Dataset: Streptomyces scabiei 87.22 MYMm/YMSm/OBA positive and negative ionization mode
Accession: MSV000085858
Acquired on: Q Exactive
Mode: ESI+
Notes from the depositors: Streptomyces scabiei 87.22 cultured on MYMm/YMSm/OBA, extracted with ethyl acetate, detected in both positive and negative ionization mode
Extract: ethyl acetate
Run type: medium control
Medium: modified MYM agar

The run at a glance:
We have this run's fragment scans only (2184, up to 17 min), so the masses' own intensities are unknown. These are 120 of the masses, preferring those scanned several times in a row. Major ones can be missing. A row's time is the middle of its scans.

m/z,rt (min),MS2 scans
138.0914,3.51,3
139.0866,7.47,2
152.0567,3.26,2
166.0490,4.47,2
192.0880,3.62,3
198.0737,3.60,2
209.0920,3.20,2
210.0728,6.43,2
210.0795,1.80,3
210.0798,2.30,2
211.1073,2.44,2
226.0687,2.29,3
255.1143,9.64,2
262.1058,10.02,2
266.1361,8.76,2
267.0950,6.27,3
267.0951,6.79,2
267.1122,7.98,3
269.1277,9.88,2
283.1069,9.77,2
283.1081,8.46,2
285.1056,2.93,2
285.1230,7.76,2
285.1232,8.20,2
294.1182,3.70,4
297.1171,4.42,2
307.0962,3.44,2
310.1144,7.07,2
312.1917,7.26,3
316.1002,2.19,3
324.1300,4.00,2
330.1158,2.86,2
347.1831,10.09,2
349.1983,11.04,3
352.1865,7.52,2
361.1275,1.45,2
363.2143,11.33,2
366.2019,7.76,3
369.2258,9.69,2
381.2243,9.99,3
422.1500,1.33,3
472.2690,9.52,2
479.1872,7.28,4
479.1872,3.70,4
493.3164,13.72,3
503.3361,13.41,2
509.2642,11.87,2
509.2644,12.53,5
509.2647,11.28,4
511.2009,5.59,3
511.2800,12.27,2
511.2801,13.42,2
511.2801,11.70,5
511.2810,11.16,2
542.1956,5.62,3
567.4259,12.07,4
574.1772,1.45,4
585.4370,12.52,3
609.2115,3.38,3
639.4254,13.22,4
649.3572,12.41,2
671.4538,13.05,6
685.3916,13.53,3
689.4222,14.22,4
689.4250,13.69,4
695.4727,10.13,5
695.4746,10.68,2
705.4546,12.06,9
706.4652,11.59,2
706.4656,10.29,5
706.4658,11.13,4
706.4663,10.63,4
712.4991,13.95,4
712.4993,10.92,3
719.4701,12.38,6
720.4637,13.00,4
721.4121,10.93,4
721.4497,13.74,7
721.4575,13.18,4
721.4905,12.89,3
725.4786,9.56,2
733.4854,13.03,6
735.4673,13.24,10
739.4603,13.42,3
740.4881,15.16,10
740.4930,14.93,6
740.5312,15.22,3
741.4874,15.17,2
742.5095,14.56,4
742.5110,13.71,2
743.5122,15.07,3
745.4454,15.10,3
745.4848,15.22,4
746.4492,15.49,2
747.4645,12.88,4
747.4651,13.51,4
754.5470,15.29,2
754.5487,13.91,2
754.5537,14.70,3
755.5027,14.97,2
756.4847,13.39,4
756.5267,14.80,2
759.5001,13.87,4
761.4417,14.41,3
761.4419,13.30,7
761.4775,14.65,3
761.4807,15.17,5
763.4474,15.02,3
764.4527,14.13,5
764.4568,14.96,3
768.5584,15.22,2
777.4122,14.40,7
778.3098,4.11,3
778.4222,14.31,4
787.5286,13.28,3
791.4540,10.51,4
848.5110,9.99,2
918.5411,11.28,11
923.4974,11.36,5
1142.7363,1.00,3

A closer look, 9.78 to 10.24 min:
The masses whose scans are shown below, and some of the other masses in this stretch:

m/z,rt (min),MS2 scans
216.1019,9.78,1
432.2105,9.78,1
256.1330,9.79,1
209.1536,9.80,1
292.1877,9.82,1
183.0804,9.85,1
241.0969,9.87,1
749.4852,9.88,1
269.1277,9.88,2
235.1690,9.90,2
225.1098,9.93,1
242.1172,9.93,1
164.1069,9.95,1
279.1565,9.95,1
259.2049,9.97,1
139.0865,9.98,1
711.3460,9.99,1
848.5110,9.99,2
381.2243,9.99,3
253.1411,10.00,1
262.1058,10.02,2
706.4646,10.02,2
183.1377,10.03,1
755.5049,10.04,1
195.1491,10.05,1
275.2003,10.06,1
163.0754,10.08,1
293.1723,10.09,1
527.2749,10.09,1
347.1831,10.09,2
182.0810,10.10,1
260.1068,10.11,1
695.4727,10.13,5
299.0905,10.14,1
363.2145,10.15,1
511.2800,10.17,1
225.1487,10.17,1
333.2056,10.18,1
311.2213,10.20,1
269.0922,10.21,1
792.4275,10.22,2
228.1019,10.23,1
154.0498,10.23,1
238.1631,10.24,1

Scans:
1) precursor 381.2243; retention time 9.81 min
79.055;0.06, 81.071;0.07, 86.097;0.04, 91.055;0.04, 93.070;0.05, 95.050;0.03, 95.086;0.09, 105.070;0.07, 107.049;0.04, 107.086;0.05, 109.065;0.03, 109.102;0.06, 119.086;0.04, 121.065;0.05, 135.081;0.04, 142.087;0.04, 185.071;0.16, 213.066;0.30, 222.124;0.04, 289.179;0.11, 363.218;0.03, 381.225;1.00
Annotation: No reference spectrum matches. No formula scored well. Fragments with one fitting formula: 142.087 C7H12NO2+, 135.081 C9H11O+, 121.065 C8H9O+, 119.086 C9H11+, 109.102 C8H13+, 109.065 C7H9O+, 107.086 C8H11+, 107.049 C7H7O+, 105.070 C8H9+, 95.086 C7H11+, 93.070 C7H9+, 91.055 C7H7+, 86.097 C5H12N+.

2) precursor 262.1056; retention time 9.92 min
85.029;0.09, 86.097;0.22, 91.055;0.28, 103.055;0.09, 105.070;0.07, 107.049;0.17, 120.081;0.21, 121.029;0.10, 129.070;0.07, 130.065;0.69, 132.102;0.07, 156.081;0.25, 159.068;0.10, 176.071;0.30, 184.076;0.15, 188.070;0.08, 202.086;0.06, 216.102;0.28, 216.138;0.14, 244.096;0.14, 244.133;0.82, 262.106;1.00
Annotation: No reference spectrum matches. No formula scored well. Neutral losses: H2O to 244.096. Fragments with one fitting formula: 156.081 C11H10N+, 132.102 C6H14NO2+, 130.065 C9H8N+, 129.070 C10H9+, 120.081 C8H10N+, 107.049 C7H7O+, 105.070 C8H9+, 103.055 C8H7+, 91.055 C7H7+, 86.097 C5H12N+, 85.029 C4H5O2+.

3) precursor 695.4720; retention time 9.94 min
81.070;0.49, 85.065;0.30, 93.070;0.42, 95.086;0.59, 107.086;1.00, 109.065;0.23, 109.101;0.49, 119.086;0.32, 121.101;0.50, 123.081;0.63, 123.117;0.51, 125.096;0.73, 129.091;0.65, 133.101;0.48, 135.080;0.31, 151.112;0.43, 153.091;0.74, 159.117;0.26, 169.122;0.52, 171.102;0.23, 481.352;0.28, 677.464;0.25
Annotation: Tentative composition C39H67O10+.
Candidates for C39H66O10 [M+H]+, with the chance of each:
CC1CC(C)C(O)(CO)OC1C1CC(C)C(C2(C)CCC(C3(C)CC(C)C4(OC(CC5CCC(C)C(C(C)C(=O)O)O5)CCC4C)O3)O2)O1 (9%)
COC1CC(CC2CCC(C)C(C(C)C(=O)O)O2)OC2(OC(C)(C3CCC(C)(C4OC(C5OC(O)C(C)CC5C)CC4C)O3)CC2C)C1C (5%)
CC(=CC(C)C(=O)O)CCC(O)CC1CC(O)C(C)C2(O1)OC(C)(C1CCC(C)(C3OC(C4OC(CO)C(C)CC4C)CC3C)O1)CC2C (4%)
something else (82%)
Assigned peaks:
677.464 C39H65O9+
481.352 C28H49O6+
171.102 C9H15O3+
169.122 C10H17O2+
159.117 C12H15+
153.091 C9H13O2+
151.112 C10H15O+
135.080 C9H11O+
133.101 C10H13+
129.091 C7H13O2+
125.096 C8H13O+
123.117 C9H15+
123.081 C8H11O+
121.101 C9H13+
119.086 C9H11+
109.101 C8H13+
109.065 C7H9O+
107.086 C8H11+
95.086 C7H11+
93.070 C7H9+
85.065 C5H9O+
81.070 C6H9+

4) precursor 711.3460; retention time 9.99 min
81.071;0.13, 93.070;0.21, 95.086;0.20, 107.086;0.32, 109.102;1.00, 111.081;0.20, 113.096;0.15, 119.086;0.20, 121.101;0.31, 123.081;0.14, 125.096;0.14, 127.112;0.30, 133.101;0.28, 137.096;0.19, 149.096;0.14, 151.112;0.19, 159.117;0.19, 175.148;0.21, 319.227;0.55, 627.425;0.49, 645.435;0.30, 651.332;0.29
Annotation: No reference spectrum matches. No formula scored well. Fragments with one fitting formula: 159.117 C12H15+, 151.112 C10H15O+, 149.096 C10H13O+, 137.096 C9H13O+, 133.101 C10H13+, 127.112 C8H15O+, 125.096 C8H13O+, 123.081 C8H11O+, 121.101 C9H13+, 119.086 C9H11+, 113.096 C7H13O+, 111.081 C7H11O+, 109.102 C8H13+, 107.086 C8H11+, 95.086 C7H11+, 93.070 C7H9+, 81.071 C6H9+.

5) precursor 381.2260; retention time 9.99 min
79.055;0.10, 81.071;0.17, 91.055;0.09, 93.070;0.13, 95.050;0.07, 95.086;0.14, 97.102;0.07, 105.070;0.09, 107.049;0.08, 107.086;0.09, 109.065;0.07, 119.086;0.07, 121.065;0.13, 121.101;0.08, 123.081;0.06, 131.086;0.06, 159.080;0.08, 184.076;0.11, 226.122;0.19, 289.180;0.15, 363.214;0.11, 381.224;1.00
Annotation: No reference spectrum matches. No formula scored well. Fragments with one fitting formula: 159.080 C11H11O+, 131.086 C10H11+, 123.081 C8H11O+, 121.101 C9H13+, 121.065 C8H9O+, 119.086 C9H11+, 109.065 C7H9O+, 107.086 C8H11+, 107.049 C7H7O+, 105.070 C8H9+, 97.102 C7H13+, 95.086 C7H11+, 95.050 C6H7O+, 93.070 C7H9+, 91.055 C7H7+, 81.071 C6H9+.

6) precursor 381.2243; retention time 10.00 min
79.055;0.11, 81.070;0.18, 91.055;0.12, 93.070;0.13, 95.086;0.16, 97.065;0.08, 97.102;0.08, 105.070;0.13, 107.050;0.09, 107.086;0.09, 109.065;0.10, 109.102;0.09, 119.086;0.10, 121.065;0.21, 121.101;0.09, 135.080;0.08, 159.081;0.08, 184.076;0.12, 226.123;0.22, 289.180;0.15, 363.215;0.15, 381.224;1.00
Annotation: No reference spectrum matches. No formula scored well. Neutral losses: H2O to 363.215. Fragments with one fitting formula: 135.080 C9H11O+, 121.101 C9H13+, 121.065 C8H9O+, 119.086 C9H11+, 109.102 C8H13+, 109.065 C7H9O+, 107.086 C8H11+, 107.050 C7H7O+, 105.070 C8H9+, 97.102 C7H13+, 97.065 C6H9O+, 95.086 C7H11+, 93.070 C7H9+, 91.055 C7H7+, 81.070 C6H9+, 79.055 C6H7+.

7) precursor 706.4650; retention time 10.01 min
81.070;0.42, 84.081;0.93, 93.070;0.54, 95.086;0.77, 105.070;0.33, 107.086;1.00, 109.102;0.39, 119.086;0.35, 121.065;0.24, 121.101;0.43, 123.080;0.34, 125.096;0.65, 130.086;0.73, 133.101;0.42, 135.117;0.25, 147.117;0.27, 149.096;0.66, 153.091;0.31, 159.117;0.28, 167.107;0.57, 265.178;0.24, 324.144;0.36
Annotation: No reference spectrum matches. Ranked ion formulas (unconfirmed): C36H69NO10P+ 0.83. If C36H69NO10P+: fragment formulas: 324.144 C16H22NO6+, 167.107 C10H15O2+, 159.117 C12H15+, 153.091 C9H13O2+, 149.096 C10H13O+, 147.117 C11H15+, 135.117 C10H15+, 133.101 C10H13+, 130.086 C6H12NO2+, 125.096 C8H13O+, 123.080 C8H11O+, 121.101 C9H13+, 121.065 C8H9O+, 119.086 C9H11+, 109.102 C8H13+, 107.086 C8H11+, 105.070 C8H9+, 95.086 C7H11+, 93.070 C7H9+, 84.081 C5H10N+, 81.070 C6H9+.

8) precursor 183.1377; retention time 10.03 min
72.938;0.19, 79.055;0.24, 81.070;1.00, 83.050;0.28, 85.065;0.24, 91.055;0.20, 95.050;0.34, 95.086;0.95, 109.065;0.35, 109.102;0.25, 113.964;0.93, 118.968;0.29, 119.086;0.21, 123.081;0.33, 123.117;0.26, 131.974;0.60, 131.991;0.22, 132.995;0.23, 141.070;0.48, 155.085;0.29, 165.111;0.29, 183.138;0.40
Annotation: Likely formula C11H18O2 ([M+H]+, ion C11H19O2+).
Assigned peaks:
183.138 C11H19O2+ precursor
123.117 C9H15+
123.081 C8H11O+
119.086 C9H11+
109.102 C8H13+
109.065 C7H9O+
95.086 C7H11+
95.050 C6H7O+
91.055 C7H7+
85.065 C5H9O+
83.050 C5H7O+
81.070 C6H9+
79.055 C6H7+

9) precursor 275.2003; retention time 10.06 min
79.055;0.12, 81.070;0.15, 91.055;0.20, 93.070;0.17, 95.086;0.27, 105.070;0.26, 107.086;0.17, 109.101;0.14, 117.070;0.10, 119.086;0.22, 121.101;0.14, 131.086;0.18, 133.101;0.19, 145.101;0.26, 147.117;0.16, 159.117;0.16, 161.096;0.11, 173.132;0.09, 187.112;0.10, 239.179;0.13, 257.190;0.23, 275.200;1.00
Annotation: Composition C18H27O2+; not identified further.
Assigned peaks:
275.200 C18H27O2+ precursor
257.190 C18H25O+
239.179 C18H23+
187.112 C13H15O+
173.132 C13H17+
161.096 C11H13O+
159.117 C12H15+
147.117 C11H15+
145.101 C11H13+
133.101 C10H13+
131.086 C10H11+
121.101 C9H13+
119.086 C9H11+
117.070 C9H9+
109.101 C8H13+
107.086 C8H11+
105.070 C8H9+
95.086 C7H11+
93.070 C7H9+
91.055 C7H7+
81.070 C6H9+
79.055 C6H7+

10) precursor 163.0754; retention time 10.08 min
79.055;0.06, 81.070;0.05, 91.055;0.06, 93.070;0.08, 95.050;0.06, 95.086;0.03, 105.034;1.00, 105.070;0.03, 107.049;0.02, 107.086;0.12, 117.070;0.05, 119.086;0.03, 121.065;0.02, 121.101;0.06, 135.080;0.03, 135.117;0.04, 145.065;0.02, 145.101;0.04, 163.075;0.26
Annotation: Composition C10H11O2+; not identified further.
Assigned peaks:
163.075 C10H11O2+ precursor
117.070 C9H9+
107.086 C8H11+
105.034 C7H5O+
95.050 C6H7O+
93.070 C7H9+
91.055 C7H7+
81.070 C6H9+
79.055 C6H7+

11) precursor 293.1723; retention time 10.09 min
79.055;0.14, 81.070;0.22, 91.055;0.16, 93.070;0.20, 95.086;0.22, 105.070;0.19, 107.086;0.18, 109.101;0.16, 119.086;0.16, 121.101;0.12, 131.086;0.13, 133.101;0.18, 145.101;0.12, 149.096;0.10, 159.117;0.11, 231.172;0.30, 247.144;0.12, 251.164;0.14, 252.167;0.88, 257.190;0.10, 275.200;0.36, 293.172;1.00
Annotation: Tentative composition C15H26NaO4+. The call may need more than this one scan.
Assigned peaks:
293.172 C15H26NaO4+ precursor
251.164 C15H23O3+
231.172 C14H24NaO+
159.117 C12H15+
149.096 C10H13O+
145.101 C11H13+
133.101 C10H13+
131.086 C10H11+
121.101 C9H13+
119.086 C9H11+
109.101 C8H13+
107.086 C8H11+
105.070 C8H9+
95.086 C7H11+
93.070 C7H9+
91.055 C7H7+
81.070 C6H9+
79.055 C6H7+

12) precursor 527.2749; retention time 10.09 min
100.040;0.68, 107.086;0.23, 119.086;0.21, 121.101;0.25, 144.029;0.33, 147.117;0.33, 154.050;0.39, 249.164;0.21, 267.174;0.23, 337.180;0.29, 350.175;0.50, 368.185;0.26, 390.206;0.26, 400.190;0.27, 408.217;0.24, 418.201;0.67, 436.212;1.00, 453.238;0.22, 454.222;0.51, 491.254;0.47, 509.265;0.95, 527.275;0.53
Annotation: Likely formula C29H38N2O7 ([M+H]+, ion C29H39N2O7+).
Candidates for C29H38N2O7 [M+H]+, with the chance of each:
10-epi-hydroxymaltophilin, CCC1CC2CC3C4CC=CC(=O)NCCC(O)C5NC(=O)C(=C(O)C=CC4CC(=O)C3C2(O)C1C)C5=O (10%)
something else (90%)
Assigned peaks:
527.275 C29H39N2O7+ precursor
509.265 C29H37N2O6+
491.254 C29H35N2O5+
454.222 C26H32NO6+
453.238 C26H33N2O5+
436.212 C26H30NO5+
418.201 C26H28NO4+
408.217 C25H30NO4+
400.190 C26H26NO3+
390.206 C22H30O6+•
368.185 C22H26NO4+
350.175 C22H24NO3+
337.180 C22H25O3+
267.174 C19H23O+
249.164 C19H21+
154.050 C7H8NO3+
147.117 C11H15+
144.029 C5H6NO4+
121.101 C9H13+
119.086 C9H11+
107.086 C8H11+
100.040 C4H6NO2+

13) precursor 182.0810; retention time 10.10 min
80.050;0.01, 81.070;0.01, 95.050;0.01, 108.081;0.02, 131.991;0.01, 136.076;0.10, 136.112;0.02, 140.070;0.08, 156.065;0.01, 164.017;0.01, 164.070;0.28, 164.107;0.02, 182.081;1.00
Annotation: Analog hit: 3,4-dihydroxyphenylglycol | OCC(O)c1ccc(O)c(O)c1 | [M+H-H2O]+ | delta +29.0265 | +CH3N. That gives C9H12NO3+. Treat the relationship as a lead only.
Assigned peaks:
182.081 C9H12NO3+ precursor
164.070 C9H10NO2+
140.070 C7H10NO2+
136.076 C8H10NO+
108.081 C7H10N+
95.050 C6H7O+
81.070 C6H9+

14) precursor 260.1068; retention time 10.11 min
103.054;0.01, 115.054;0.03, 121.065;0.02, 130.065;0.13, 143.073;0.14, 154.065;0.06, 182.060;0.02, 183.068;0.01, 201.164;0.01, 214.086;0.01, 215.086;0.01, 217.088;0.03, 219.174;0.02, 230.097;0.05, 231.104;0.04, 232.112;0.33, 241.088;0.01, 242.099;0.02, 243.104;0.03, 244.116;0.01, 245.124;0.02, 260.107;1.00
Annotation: Likely formula C18H13NO ([M+H]+, ion C18H14NO+).
Assigned peaks:
260.107 C18H14NO+ precursor
232.112 C17H14N+
231.104 C17H13N+•
230.097 C17H12N+
215.086 C17H11+
182.060 C12H8NO+
154.065 C11H8N+
143.073 C10H9N+•
130.065 C9H8N+
121.065 C8H9O+
115.054 C9H7+

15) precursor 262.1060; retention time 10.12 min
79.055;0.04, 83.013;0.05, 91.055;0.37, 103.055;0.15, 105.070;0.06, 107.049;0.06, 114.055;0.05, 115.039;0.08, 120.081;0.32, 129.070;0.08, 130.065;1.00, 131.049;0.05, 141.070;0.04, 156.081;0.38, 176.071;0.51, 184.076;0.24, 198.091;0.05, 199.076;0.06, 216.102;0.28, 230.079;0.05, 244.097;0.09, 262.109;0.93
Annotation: Likely formula C14H15NO4 ([M+H]+, ion C14H16NO4+).
Assigned peaks:
262.109 C14H16NO4+ precursor
244.097 C14H14NO3+
216.102 C13H14NO2+
199.076 C13H11O2+
198.091 C13H12NO+
184.076 C12H10NO+
176.071 C10H10NO2+
156.081 C11H10N+
141.070 C11H9+
131.049 C9H7O+
130.065 C9H8N+
129.070 C10H9+
120.081 C8H10N+
115.039 C5H7O3+
114.055 C5H8NO2+
107.049 C7H7O+
105.070 C8H9+
103.055 C8H7+
91.055 C7H7+
83.013 C4H3O2+
79.055 C6H7+

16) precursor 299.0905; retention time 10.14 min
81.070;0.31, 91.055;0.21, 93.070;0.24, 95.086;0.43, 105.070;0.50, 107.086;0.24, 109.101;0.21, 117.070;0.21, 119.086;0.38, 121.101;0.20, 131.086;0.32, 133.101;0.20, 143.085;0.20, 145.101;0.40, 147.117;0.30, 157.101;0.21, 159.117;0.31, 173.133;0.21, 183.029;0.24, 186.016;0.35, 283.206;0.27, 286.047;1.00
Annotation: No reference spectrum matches. No formula scored well. Fragments with one fitting formula: 159.117 C12H15+, 157.101 C12H13+, 147.117 C11H15+, 145.101 C11H13+, 143.085 C11H11+, 133.101 C10H13+, 131.086 C10H11+, 121.101 C9H13+, 119.086 C9H11+, 117.070 C9H9+, 109.101 C8H13+, 107.086 C8H11+, 105.070 C8H9+, 95.086 C7H11+, 93.070 C7H9+, 91.055 C7H7+, 81.070 C6H9+.

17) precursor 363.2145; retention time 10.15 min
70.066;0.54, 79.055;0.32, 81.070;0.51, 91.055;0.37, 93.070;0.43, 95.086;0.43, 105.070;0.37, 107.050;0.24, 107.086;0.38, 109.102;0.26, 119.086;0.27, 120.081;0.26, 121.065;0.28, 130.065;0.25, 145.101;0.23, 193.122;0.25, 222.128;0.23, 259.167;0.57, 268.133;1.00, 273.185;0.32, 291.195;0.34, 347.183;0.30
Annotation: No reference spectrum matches. No formula scored well. Fragments with one fitting formula: 145.101 C11H13+, 130.065 C9H8N+, 121.065 C8H9O+, 120.081 C8H10N+, 119.086 C9H11+, 109.102 C8H13+, 107.086 C8H11+, 107.050 C7H7O+, 105.070 C8H9+, 95.086 C7H11+, 93.070 C7H9+, 91.055 C7H7+, 81.070 C6H9+, 79.055 C6H7+.

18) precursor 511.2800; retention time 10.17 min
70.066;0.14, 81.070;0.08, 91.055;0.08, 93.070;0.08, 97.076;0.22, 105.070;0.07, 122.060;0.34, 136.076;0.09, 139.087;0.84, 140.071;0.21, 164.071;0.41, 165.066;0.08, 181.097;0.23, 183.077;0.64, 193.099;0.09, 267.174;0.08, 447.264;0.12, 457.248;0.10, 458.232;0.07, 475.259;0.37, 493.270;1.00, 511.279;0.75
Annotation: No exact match. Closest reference: a known compound, CC(=O)C1C(C)CC2C1C=CC1C3CC=CC(=O)NCCCc4[nH]c(O)c(c4O)C(=O)C=CC3CC12 ([M+H]+ 493.2697), shifted by +18.0106 (+H2O). That gives C29H39N2O6+. Likely change: water added: a hydrated form, or a less dehydrated ion of the same compound. The scaffold is a hypothesis.
Assigned peaks:
511.279 C29H39N2O6+ precursor
493.270 C29H37N2O5+
475.259 C29H35N2O4+
458.232 C29H32NO4+
457.248 C29H33N2O3+
447.264 C28H35N2O3+
267.174 C19H23O+
183.077 C8H11N2O3+
181.097 C9H13N2O2+
165.066 C8H9N2O2+
164.071 C9H10NO2+
140.071 C7H10NO2+
139.087 C7H11N2O+
122.060 C7H8NO+
105.070 C8H9+
97.076 C5H9N2+
93.070 C7H9+
91.055 C7H7+
70.066 C4H8N+

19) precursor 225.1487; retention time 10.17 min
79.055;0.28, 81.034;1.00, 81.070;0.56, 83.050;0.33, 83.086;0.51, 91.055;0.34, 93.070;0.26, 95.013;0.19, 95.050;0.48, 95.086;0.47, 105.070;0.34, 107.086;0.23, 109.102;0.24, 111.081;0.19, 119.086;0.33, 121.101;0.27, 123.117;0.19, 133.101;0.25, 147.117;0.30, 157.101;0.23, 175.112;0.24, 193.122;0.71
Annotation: Composition C13H21O3+; not identified further.
Assigned peaks:
193.122 C12H17O2+
175.112 C12H15O+
157.101 C12H13+
147.117 C11H15+
133.101 C10H13+
123.117 C9H15+
121.101 C9H13+
119.086 C9H11+
111.081 C7H11O+
109.102 C8H13+
107.086 C8H11+
105.070 C8H9+
95.086 C7H11+
95.050 C6H7O+
95.013 C5H3O2+
93.070 C7H9+
91.055 C7H7+
83.086 C6H11+
83.050 C5H7O+
81.070 C6H9+
81.034 C5H5O+
79.055 C6H7+

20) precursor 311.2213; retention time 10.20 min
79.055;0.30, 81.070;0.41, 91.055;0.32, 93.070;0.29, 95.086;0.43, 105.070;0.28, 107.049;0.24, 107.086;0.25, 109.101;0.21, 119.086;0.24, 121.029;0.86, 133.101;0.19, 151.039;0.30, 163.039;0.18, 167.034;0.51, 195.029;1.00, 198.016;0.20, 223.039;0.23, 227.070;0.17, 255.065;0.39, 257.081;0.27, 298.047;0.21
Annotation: Composition C18H31O4+; not identified further. This scan alone may not settle the call.
Assigned peaks:
151.039 C8H7O3+
133.101 C10H13+
121.029 C7H5O2+
119.086 C9H11+
109.101 C8H13+
107.086 C8H11+
107.049 C7H7O+
105.070 C8H9+
95.086 C7H11+
93.070 C7H9+
91.055 C7H7+
81.070 C6H9+
79.055 C6H7+

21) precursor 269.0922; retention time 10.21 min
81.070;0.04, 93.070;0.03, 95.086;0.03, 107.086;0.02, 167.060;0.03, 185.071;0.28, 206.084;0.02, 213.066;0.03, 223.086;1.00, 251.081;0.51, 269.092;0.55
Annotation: [M+H]+ of C15H12N2O3; best candidate, uncertain: 4-oxo-4-(9H-pyrido[3,4-b]indol-1-yl)butanoic acid, O=C(O)CCC(=O)c1nccc2c1[nH]c1ccccc12.
Candidates for C15H12N2O3 [M+H]+, with the chance of each:
4-oxo-4-(9H-pyrido[3,4-b]indol-1-yl)butanoic acid, O=C(O)CCC(=O)c1nccc2c1[nH]c1ccccc12 (53%)
something else (47%)
Assigned peaks:
269.092 C15H13N2O3+ precursor
251.081 C15H11N2O2+
223.086 C14H11N2O+
185.071 C11H9N2O+

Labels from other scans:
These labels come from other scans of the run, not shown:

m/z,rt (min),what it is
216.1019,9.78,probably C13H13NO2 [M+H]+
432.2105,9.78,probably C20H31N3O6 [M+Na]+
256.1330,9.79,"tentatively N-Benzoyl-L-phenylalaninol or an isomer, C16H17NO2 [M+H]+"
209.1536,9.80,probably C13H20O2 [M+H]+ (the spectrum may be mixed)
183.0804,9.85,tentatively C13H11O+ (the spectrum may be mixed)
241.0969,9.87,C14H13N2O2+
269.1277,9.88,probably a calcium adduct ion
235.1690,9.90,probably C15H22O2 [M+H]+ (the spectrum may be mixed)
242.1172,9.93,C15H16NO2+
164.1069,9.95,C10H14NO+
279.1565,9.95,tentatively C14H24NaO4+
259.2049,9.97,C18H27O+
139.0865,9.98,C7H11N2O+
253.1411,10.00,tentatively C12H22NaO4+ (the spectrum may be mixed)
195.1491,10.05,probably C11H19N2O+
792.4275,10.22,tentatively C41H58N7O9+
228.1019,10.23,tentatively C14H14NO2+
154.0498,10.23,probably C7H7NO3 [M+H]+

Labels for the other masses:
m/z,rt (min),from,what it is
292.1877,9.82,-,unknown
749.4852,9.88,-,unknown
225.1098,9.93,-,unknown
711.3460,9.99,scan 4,unknown
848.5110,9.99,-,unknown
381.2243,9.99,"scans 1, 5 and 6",unknown
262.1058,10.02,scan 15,probably C14H15NO4 [M+H]+
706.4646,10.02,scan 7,unknown
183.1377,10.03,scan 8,probably C11H18O2 [M+H]+
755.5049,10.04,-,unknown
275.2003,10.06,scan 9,C18H27O2+
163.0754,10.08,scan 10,C10H11O2+
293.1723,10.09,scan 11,tentatively C15H26NaO4+
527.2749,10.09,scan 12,probably C29H38N2O7 [M+H]+
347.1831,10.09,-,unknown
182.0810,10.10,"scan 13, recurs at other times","C9H12NO3+ (perhaps background, or a peak's tail)"
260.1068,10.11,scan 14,probably C18H13NO [M+H]+
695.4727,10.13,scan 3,tentatively C39H67O10+
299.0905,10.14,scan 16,unknown
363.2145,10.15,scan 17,unknown
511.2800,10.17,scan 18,C29H39N2O6+
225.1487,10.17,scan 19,C13H21O3+
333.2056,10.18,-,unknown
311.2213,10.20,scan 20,probably C18H31O4+
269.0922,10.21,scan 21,"tentatively 4-oxo-4-(9H-pyrido[3,4-b]indol-1-yl)butanoic acid, C15H12N2O3 [M+H]+"
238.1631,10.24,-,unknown